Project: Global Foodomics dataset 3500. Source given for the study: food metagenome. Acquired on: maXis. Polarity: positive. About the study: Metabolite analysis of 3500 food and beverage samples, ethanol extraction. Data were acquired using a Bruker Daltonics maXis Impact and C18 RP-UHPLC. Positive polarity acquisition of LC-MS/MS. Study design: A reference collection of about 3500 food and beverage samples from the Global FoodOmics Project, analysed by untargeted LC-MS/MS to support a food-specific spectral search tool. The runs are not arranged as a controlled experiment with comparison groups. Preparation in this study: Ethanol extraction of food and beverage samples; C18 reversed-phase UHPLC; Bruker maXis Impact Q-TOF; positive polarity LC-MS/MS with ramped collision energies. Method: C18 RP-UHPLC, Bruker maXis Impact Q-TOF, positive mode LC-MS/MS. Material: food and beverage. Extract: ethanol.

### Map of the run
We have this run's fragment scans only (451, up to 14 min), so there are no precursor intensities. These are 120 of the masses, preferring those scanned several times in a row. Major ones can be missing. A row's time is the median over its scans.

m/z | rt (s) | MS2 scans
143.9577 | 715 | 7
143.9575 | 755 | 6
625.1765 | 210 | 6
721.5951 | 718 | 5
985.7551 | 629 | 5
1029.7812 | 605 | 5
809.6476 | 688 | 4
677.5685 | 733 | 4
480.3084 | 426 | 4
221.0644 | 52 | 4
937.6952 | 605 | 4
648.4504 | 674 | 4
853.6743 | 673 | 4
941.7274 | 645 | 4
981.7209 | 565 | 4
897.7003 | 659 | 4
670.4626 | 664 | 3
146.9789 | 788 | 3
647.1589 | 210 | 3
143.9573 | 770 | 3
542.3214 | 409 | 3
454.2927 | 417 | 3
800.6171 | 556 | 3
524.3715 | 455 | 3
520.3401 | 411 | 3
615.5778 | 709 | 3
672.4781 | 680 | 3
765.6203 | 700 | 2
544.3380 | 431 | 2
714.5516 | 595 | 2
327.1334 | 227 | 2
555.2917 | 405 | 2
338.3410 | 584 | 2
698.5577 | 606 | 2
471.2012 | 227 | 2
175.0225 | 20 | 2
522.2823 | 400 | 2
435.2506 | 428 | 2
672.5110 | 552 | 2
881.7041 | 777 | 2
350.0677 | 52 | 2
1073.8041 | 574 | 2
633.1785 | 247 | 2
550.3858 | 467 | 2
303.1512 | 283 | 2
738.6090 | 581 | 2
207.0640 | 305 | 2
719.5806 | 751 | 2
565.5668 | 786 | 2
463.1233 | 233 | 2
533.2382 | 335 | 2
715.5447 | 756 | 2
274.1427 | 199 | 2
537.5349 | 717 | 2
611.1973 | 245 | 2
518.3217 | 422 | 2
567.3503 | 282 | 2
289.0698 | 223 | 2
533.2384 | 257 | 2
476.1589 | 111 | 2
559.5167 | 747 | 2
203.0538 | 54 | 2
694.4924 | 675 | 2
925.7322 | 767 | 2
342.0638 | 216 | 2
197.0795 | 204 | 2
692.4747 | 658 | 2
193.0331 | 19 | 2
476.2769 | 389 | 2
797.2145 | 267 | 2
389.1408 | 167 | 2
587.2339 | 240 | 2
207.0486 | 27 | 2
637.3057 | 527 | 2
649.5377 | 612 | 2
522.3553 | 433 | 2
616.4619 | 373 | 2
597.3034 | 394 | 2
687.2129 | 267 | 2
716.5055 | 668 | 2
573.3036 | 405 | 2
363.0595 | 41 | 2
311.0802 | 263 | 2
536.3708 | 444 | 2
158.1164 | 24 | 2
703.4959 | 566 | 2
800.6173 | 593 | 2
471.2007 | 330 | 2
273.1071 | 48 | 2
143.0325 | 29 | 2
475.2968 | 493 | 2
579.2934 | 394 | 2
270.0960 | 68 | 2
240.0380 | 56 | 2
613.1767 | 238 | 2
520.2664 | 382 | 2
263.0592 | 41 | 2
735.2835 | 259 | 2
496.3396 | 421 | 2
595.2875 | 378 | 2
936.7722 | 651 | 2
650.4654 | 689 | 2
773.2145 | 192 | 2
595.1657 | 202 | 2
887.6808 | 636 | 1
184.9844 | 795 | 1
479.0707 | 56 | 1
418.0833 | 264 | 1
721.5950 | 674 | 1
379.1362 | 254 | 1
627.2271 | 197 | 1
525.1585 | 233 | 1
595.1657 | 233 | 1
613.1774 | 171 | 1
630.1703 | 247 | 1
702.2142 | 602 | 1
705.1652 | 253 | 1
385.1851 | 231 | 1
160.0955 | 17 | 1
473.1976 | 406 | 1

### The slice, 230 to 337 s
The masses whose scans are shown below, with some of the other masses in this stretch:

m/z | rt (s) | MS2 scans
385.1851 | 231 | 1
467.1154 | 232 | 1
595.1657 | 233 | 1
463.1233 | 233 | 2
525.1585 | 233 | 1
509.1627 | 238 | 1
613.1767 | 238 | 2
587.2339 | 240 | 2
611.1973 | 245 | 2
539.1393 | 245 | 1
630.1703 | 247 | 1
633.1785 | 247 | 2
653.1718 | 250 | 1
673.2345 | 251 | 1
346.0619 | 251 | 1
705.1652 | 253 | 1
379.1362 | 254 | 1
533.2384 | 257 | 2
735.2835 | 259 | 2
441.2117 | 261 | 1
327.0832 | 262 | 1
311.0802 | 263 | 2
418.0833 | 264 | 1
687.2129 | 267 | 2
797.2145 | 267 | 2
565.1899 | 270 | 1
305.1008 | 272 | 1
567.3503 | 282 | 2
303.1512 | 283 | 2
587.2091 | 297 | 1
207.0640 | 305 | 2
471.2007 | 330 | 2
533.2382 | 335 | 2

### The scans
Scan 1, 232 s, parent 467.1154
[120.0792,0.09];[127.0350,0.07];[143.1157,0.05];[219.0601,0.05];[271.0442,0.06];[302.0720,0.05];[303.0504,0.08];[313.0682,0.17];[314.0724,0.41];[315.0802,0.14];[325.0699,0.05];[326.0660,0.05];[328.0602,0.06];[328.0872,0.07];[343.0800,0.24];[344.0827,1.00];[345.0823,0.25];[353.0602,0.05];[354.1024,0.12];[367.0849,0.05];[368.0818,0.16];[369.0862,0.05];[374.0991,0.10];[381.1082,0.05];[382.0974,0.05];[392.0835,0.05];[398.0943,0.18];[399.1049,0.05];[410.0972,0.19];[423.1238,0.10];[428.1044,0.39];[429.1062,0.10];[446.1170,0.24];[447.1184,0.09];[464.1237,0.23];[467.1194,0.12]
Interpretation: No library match. No formula scored well. Mass differences fit CO2 to 423.1238. Low-mass fragments fit 120.0792 C8H10N+.

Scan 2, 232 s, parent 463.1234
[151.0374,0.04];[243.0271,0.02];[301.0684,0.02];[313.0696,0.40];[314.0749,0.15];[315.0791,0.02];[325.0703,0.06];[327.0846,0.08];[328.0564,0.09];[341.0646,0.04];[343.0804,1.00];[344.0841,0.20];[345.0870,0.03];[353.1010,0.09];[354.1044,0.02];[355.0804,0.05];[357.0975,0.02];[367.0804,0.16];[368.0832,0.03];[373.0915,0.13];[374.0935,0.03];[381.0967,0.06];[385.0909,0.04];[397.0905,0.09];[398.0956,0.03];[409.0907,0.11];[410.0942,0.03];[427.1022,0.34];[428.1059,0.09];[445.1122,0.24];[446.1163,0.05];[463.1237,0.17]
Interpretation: C22H22O11, [M+H]+: Scoparin or an isomer (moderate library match). COc1cc(-c2cc(=O)c3c(O)cc(O)c(C4OC(CO)C(O)C(O)C4O)c3o2)ccc1O Alternative with the same formula: Isoscoparin (COc1cc(-c2cc(=O)c3c(O)c(C4OC(CO)C(O)C(O)C4O)c(O)cc3o2)ccc1O).
Assigned peaks:
  m/z 463.1237 precursor
  m/z 445.1122 C22H21O10+ loss of H2O
  m/z 409.0907 C22H17O8+ loss of 3 H2O
  m/z 397.0905 C21H17O8+
  m/z 385.0909 C20H17O8+ loss of C2H6O3
  m/z 373.0915 C19H17O8+ loss of C3H6O3
  m/z 367.0804 C20H15O7+
  m/z 355.0804 C19H15O7+
  m/z 353.1010 C20H17O6+
  m/z 343.0804 C18H15O7+
  m/z 325.0703 C18H13O6+
  m/z 313.0696 C17H13O6+

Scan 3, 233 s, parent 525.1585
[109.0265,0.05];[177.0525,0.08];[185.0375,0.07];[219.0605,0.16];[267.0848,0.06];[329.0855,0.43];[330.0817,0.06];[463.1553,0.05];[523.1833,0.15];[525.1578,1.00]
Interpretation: Ion C22H30NaO13+, likely [M+Na]+ of C22H30O13; structure open.
Assigned peaks:
  m/z 525.1578 precursor
  m/z 463.1553 C21H28NaO10+ loss of CH2O3
  m/z 329.0855 C14H17O9+
  m/z 267.0848 C13H15O6+
  m/z 219.0605 C10H12NaO4+
  m/z 177.0525 C10H9O3+
Structure candidates for C22H30O13 [M+Na]+, most likely first:
  0.06 COc1cc(C(C)=O)cc(OC)c1OC1OC(COC(=O)CC(C)(O)CC(=O)O)C(O)C(O)C1O (in silico)
  0.05 COc1cc(CCC(=O)O)ccc1OC1OC(COC(=O)CC(C)(O)CC(=O)O)C(O)C(O)C1O (in silico)
  0.03 COc1cc(C2OC2CO)ccc1OC1OC(COC(=O)CC(C)(O)CC(=O)O)C(O)C(O)C1O (in silico)
  0.86 none of these

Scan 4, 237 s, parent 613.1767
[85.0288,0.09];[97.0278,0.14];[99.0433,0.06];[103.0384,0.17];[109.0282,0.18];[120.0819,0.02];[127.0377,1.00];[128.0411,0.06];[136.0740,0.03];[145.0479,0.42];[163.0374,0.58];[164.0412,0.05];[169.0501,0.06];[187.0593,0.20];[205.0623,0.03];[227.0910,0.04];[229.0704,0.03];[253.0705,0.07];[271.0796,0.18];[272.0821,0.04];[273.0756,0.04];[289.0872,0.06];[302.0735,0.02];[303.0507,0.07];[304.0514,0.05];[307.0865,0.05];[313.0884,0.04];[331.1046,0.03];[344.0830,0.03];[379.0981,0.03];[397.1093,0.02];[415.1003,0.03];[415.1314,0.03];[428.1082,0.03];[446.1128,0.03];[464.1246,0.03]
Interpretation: Ion formula C27H33O16+; adduct and structure open.
Assigned peaks:
  m/z 307.0865 C8H19O12+
  m/z 271.0796 C12H15O7+
  m/z 187.0593 C8H11O5+
  m/z 163.0374 C9H7O3+
  m/z 145.0479 C6H9O4+
  m/z 127.0377 C6H7O3+
  m/z 109.0282 C6H5O2+
  m/z 103.0384 C4H7O3+
  m/z 99.0433 C5H7O2+
  m/z 97.0278 C5H5O2+
  m/z 85.0288 C4H5O2+

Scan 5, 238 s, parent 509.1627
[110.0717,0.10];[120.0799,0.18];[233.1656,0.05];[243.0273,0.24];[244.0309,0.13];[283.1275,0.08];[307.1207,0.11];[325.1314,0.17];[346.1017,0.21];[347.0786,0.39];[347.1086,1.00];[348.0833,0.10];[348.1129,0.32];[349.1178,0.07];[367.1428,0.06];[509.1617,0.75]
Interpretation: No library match. No formula scored well. Mass differences fit C6H10O5 to 347.1086. Low-mass fragments fit 120.0799 C8H10N+.

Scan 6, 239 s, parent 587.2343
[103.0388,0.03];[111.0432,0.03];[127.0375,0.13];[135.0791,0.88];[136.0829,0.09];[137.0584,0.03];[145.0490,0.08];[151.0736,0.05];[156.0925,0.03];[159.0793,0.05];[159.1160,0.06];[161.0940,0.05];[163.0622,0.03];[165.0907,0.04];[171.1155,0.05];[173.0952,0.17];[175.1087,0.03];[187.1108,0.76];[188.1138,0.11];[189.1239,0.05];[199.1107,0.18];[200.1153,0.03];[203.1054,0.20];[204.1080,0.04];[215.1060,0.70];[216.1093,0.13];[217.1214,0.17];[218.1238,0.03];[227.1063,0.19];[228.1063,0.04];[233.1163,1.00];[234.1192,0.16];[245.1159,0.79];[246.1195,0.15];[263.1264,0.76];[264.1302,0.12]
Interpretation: Ion formula C27H39O14+; adduct and structure open.
Assigned peaks:
  m/z 263.1264 C15H19O4+
  m/z 245.1159 C15H17O3+
  m/z 233.1163 C14H17O3+
  m/z 227.1063 C15H15O2+
  m/z 217.1214 C14H17O2+
  m/z 215.1060 C14H15O2+
  m/z 203.1054 C13H15O2+
  m/z 199.1107 C14H15O+
  m/z 187.1108 C13H15O+
  m/z 173.0952 C12H13O+
  m/z 171.1155 C13H15+
  m/z 161.0940 C11H13O+
  m/z 159.1160 C12H15+
  m/z 159.0793 C11H11O+
  m/z 151.0736 C9H11O2+
  m/z 145.0490 C6H9O4+
  m/z 135.0791 C9H11O+
  m/z 127.0375 C6H7O3+

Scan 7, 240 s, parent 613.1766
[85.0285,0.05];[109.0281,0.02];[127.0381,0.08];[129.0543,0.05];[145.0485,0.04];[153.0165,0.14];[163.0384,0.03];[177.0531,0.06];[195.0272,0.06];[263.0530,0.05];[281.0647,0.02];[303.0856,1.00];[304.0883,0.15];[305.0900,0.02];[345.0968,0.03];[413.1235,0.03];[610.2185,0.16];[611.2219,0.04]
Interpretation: Tentatively COc1ccc(C2CC(=O)c3c(O)cc(OC4OC(COC5OC(O)C(O)C(O)C5O)C(O)C(O)C4O)cc3O2)cc1O or a related isomer (C27H32O16, [M+H]+).
Assigned peaks:
  m/z 303.0856 C16H15O6+
  m/z 263.0530 C13H11O6+
  m/z 195.0272 C9H7O5+
  m/z 177.0531 C10H9O3+
  m/z 153.0165 C7H5O4+
  m/z 129.0543 C6H9O3+
  m/z 127.0381 C6H7O3+
  m/z 85.0285 C4H5O2+
Structure candidates for C27H32O16 [M+H]+, most likely first:
  0.18 COc1ccc(C2CC(=O)c3c(O)cc(OC4OC(COC5OC(O)C(O)C(O)C5O)C(O)C(O)C4O)cc3O2)cc1O
  0.09 COc1cc(C2CC(=O)c3c(O)cc(OC4OC(COC5OC(O)C(O)C(O)C5O)C(O)C(O)C4O)cc3O2)ccc1O
  0.73 none of these

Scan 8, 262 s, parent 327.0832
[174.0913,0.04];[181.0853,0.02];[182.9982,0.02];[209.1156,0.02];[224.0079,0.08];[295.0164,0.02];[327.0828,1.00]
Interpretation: Tentative composition C16H16NaO6+.

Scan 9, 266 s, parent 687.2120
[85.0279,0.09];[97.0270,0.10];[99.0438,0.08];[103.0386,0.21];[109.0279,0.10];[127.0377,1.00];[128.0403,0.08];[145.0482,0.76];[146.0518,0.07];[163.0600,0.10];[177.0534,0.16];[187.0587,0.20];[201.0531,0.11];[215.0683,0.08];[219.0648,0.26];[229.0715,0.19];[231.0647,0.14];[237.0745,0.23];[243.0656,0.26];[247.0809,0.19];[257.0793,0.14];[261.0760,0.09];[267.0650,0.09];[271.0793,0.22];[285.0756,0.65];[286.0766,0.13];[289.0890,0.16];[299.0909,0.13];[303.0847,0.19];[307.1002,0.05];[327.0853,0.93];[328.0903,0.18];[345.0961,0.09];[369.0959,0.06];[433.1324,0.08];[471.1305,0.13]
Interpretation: Tentative composition C30H39O18+.
Assigned peaks:
  m/z 471.1305 C17H27O15+
  m/z 433.1324 C18H25O12+
  m/z 369.0959 C20H17O7+
  m/z 345.0961 C18H17O7+
  m/z 327.0853 C18H15O6+
  m/z 307.1002 C12H19O9+
  m/z 303.0847 C16H15O6+
  m/z 299.0909 C17H15O5+
  m/z 289.0890 C12H17O8+
  m/z 271.0793 C12H15O7+
  m/z 267.0650 C16H11O4+
  m/z 257.0793 C15H13O4+
  m/z 247.0809 C10H15O7+
  m/z 237.0745 C12H13O5+
  m/z 231.0647 C13H11O4+
  m/z 219.0648 C12H11O4+
  m/z 215.0683 C13H11O3+
  m/z 201.0531 C12H9O3+
  m/z 187.0587 C8H11O5+
  m/z 177.0534 C10H9O3+
  m/z 145.0482 C6H9O4+
  m/z 127.0377 C6H7O3+
  m/z 109.0279 C6H5O2+
  m/z 103.0386 C4H7O3+
  m/z 99.0438 C5H7O2+
  m/z 97.0270 C5H5O2+
  m/z 85.0279 C4H5O2+

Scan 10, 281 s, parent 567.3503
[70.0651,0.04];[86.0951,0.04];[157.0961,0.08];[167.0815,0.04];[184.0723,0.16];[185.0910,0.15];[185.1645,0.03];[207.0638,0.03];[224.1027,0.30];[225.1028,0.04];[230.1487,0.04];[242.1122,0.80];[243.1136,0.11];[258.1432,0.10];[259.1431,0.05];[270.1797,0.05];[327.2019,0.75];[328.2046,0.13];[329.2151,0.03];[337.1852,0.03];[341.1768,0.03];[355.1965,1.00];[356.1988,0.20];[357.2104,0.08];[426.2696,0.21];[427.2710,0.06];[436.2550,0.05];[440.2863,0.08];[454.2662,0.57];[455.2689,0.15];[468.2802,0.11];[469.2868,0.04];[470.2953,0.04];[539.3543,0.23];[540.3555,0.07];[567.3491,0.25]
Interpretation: Ion C27H47N6O7+, likely [M+H]+ of C27H46N6O7; structure open.
Assigned peaks:
  m/z 567.3491 precursor
  m/z 539.3543 C26H47N6O6+ loss of CO
  m/z 468.2802 C22H38N5O6+ loss of C5H9NO
  m/z 454.2662 C26H36N3O4+
  m/z 357.2104 C16H29N4O5+
  m/z 270.1797 C13H24N3O3+
  m/z 259.1431 C15H19N2O2+
  m/z 258.1432 C11H20N3O4+
  m/z 242.1122 C10H16N3O4+
  m/z 230.1487 C10H20N3O3+
  m/z 185.0910 C8H13N2O3+
  m/z 157.0961 C7H13N2O2+
  m/z 70.0651 C4H8N+
Structure candidates for C27H46N6O7 [M+H]+, most likely first:
  0.09 Cyclo(glycylleucylvalylleucylprolylseryl), CC(C)CC1N=C(O)C(C(C)C)N=C(O)C(CC(C)C)N=C(O)CN=C(O)C(CO)N=C(O)C2CCCN2C1=O
  0.06 CCC(C)C1NC(=O)CNC(=O)C(CO)NC(=O)C2CCCN2C(=O)C(C(C)CC)NC(=O)C(C(C)C)NC1=O (in silico)
  0.85 none of these

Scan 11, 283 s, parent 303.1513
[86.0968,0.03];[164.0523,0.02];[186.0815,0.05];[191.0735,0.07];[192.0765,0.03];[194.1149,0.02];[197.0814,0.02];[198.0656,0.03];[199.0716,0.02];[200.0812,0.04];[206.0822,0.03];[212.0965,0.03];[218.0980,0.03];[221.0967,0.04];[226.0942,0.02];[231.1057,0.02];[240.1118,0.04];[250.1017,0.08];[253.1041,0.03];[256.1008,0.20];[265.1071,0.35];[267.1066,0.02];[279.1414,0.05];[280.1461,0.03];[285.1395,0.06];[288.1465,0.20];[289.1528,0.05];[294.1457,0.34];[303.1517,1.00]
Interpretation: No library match. No formula scored well. Mass differences fit H2O to 285.1395. Low-mass fragments fit 86.0968 C5H12N+.

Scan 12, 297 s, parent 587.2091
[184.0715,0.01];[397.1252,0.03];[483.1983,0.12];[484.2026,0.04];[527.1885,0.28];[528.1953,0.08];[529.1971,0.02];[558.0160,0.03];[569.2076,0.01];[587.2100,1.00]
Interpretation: Tentative composition C28H36NaO12+.
Assigned peaks:
  m/z 587.2100 precursor
  m/z 527.1885 C28H31O10+

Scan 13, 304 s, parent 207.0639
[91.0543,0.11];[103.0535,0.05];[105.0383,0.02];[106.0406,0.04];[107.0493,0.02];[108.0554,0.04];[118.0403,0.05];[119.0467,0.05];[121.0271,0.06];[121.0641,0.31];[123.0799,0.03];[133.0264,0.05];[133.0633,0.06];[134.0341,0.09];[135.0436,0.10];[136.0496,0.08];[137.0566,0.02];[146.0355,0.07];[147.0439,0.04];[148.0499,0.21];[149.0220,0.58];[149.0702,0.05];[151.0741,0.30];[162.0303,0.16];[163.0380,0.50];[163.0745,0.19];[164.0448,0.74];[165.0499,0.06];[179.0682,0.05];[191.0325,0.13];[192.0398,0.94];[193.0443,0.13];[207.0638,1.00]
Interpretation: Level 2: Citropten | C11H10O4 | [M+H]+ | COc1cc(OC)c2ccc(=O)oc2c1 A positional isomer or stereoisomer could give the same spectrum.
Assigned peaks:
  m/z 207.0638 precursor
  m/z 192.0398 C10H8O4+•
  m/z 191.0325 C10H7O4+ loss of CH4
  m/z 179.0682 C10H11O3+ loss of CO
  m/z 164.0448 C9H8O3+•
  m/z 163.0745 C10H11O2+ loss of CO2
  m/z 163.0380 C9H7O3+ loss of C2H4O
  m/z 162.0303 C9H6O3+•
  m/z 151.0741 C9H11O2+ loss of C2O2
  m/z 149.0220 C8H5O3+ loss of C3H6O
  m/z 148.0499 C9H8O2+•
  m/z 147.0439 C9H7O2+ loss of C2H4O2
  m/z 135.0436 C8H7O2+ loss of C3H4O2
  m/z 133.0633 C9H9O+ loss of C2H2O3
  m/z 123.0799 C8H11O+ loss of C3O3
  m/z 121.0641 C8H9O+ loss of C3H2O3
  m/z 121.0271 C7H5O2+ loss of C4H6O2
  m/z 107.0493 C7H7O+
  m/z 103.0535 C8H7+

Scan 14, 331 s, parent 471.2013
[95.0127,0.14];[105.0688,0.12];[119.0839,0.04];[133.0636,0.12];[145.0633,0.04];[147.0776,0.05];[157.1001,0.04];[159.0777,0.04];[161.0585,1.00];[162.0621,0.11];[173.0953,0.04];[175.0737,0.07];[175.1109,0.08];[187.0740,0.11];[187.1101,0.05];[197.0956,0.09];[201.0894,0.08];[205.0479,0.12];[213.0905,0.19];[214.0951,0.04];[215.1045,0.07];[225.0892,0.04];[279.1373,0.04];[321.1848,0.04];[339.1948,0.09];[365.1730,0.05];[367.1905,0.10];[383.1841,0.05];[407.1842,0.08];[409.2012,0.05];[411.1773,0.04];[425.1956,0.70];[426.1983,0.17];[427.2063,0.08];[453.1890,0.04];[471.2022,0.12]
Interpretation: Putatively Limonin (C26H30O8, [M+H]+): CC1(C)OC2CC(=O)OCC23C1CC(=O)C1(C)C3CCC2(C)C(c3ccoc3)OC(=O)C3OC321.
Assigned peaks:
  m/z 471.2022 precursor
  m/z 453.1890 C26H29O7+ loss of H2O
  m/z 427.2063 C25H31O6+ loss of CO2
  m/z 425.1956 C25H29O6+ loss of CH2O2
  m/z 411.1773 C24H27O6+ loss of C2H4O2
  m/z 407.1842 C25H27O5+ loss of CH2O2 + H2O
  m/z 383.1841 C23H27O5+ loss of C3H4O3
  m/z 365.1730 C23H25O4+
  m/z 339.1948 C22H27O3+
  m/z 279.1373 C19H19O2+
  m/z 215.1045 C14H15O2+
  m/z 213.0905 C14H13O2+
  m/z 205.0479 C11H9O4+
  m/z 201.0894 C13H13O2+
  m/z 197.0956 C14H13O+
  m/z 187.0740 C12H11O2+
  m/z 175.0737 C11H11O2+
  m/z 161.0585 C10H9O2+
  m/z 157.1001 C12H13+
  m/z 145.0633 C10H9O+
  m/z 133.0636 C9H9O+
  m/z 119.0839 C9H11+
  m/z 105.0688 C8H9+
  m/z 95.0127 C5H3O2+

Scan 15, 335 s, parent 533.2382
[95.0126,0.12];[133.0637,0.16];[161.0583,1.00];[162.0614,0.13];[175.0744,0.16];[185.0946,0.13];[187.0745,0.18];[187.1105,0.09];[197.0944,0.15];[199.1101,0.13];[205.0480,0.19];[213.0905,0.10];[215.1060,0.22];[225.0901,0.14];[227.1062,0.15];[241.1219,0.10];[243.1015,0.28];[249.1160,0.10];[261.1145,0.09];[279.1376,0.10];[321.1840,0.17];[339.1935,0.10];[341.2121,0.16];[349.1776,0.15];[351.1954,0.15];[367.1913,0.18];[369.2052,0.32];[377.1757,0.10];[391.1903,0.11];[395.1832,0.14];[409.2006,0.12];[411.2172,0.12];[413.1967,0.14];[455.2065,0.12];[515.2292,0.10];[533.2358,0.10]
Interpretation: Tentatively Nomilinic acid, CC(=O)OC(CC(=O)O)C1(C)C(C(C)(C)O)CC(=O)C2(C)C1CCC1(C)C(c3ccoc3)OC(=O)C3OC312 or a related isomer (C28H36O10, [M+H]+).
Assigned peaks:
  m/z 533.2358 precursor
  m/z 409.2006 C25H29O5+
  m/z 395.1832 C24H27O5+
  m/z 369.2052 C23H29O4+
  m/z 349.1776 C23H25O3+
  m/z 339.1935 C22H27O3+
  m/z 321.1840 C22H25O2+
  m/z 279.1376 C19H19O2+
  m/z 241.1219 C16H17O2+
  m/z 227.1062 C15H15O2+
  m/z 225.0901 C15H13O2+
  m/z 215.1060 C14H15O2+
  m/z 213.0905 C14H13O2+
  m/z 205.0480 C11H9O4+
  m/z 199.1101 C14H15O+
  m/z 197.0944 C14H13O+
  m/z 187.1105 C13H15O+
  m/z 187.0745 C12H11O2+
  m/z 185.0946 C13H13O+
  m/z 175.0744 C11H11O2+
  m/z 161.0583 C10H9O2+
  m/z 133.0637 C9H9O+
  m/z 95.0126 C5H3O2+
Structure candidates for C28H36O10 [M+H]+, most likely first:
  0.30 Nomilinic acid, CC(=O)OC(CC(=O)O)C1(C)C(C(C)(C)O)CC(=O)C2(C)C1CCC1(C)C(c3ccoc3)OC(=O)C3OC312
  0.06 CC(=O)OC(C)(C)C1C(=O)CC2(C)C(CCC3(C)C(c4ccoc4)OC(=O)C4OC432)C1(C)C(O)CC(=O)O
  0.05 CC(=O)OC1CC2C(C)(C)OC(=O)CC(O)C2(C)C2C(O)CC3(C)C(c4ccoc4)OC(=O)C4OC43C12C
  0.59 none of these

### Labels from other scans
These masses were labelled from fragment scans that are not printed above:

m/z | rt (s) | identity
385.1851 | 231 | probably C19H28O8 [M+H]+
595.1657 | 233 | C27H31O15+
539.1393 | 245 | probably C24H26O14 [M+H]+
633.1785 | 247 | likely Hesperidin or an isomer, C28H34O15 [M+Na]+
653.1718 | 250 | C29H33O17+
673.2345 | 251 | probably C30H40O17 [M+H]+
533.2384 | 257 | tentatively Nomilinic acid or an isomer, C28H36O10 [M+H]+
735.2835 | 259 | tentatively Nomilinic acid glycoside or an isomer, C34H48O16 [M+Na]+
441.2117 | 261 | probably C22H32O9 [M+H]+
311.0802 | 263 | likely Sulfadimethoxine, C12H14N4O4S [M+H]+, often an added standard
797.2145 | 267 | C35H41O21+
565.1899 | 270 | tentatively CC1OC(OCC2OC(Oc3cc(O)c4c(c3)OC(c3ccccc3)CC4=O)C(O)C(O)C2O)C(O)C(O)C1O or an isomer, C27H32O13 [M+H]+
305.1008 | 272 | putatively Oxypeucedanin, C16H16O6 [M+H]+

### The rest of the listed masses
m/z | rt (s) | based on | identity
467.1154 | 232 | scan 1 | unlabelled
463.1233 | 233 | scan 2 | tentatively Scoparin or an isomer, C22H22O11 [M+H]+
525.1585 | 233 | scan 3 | probably C22H30O13 [M+Na]+
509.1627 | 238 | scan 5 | unlabelled
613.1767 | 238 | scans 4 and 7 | tentatively COc1ccc(C2CC(=O)c3c(O)cc(OC4OC(COC5OC(O)C(O)C(O)C5O)C(O)C(O)C4O)cc3O2)cc1O or an isomer, C27H32O16 [M+H]+
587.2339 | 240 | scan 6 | C27H39O14+
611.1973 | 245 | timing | probably [M+H]+ of the molecule that gives 633.1785 (likely Hesperidin or an isomer)
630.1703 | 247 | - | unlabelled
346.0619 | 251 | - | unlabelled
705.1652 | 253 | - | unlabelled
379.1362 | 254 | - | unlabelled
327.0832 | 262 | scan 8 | tentatively C16H16NaO6+
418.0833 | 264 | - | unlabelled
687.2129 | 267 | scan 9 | tentatively C30H39O18+
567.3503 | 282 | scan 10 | probably C27H46N6O7 [M+H]+
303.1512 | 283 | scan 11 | unlabelled
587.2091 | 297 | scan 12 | tentatively C28H36NaO12+
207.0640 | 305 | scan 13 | putatively Citropten, C11H10O4 [M+H]+
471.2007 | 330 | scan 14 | putatively Limonin, C26H30O8 [M+H]+
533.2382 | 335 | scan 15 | tentatively Nomilinic acid or an isomer, C28H36O10 [M+H]+

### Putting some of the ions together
- At 247 s, 2 masses probably come from one molecule, likely Hesperidin or an isomer (C28H34O15): 633.1785 [M+Na]+ and 611.1973 [M+H]+.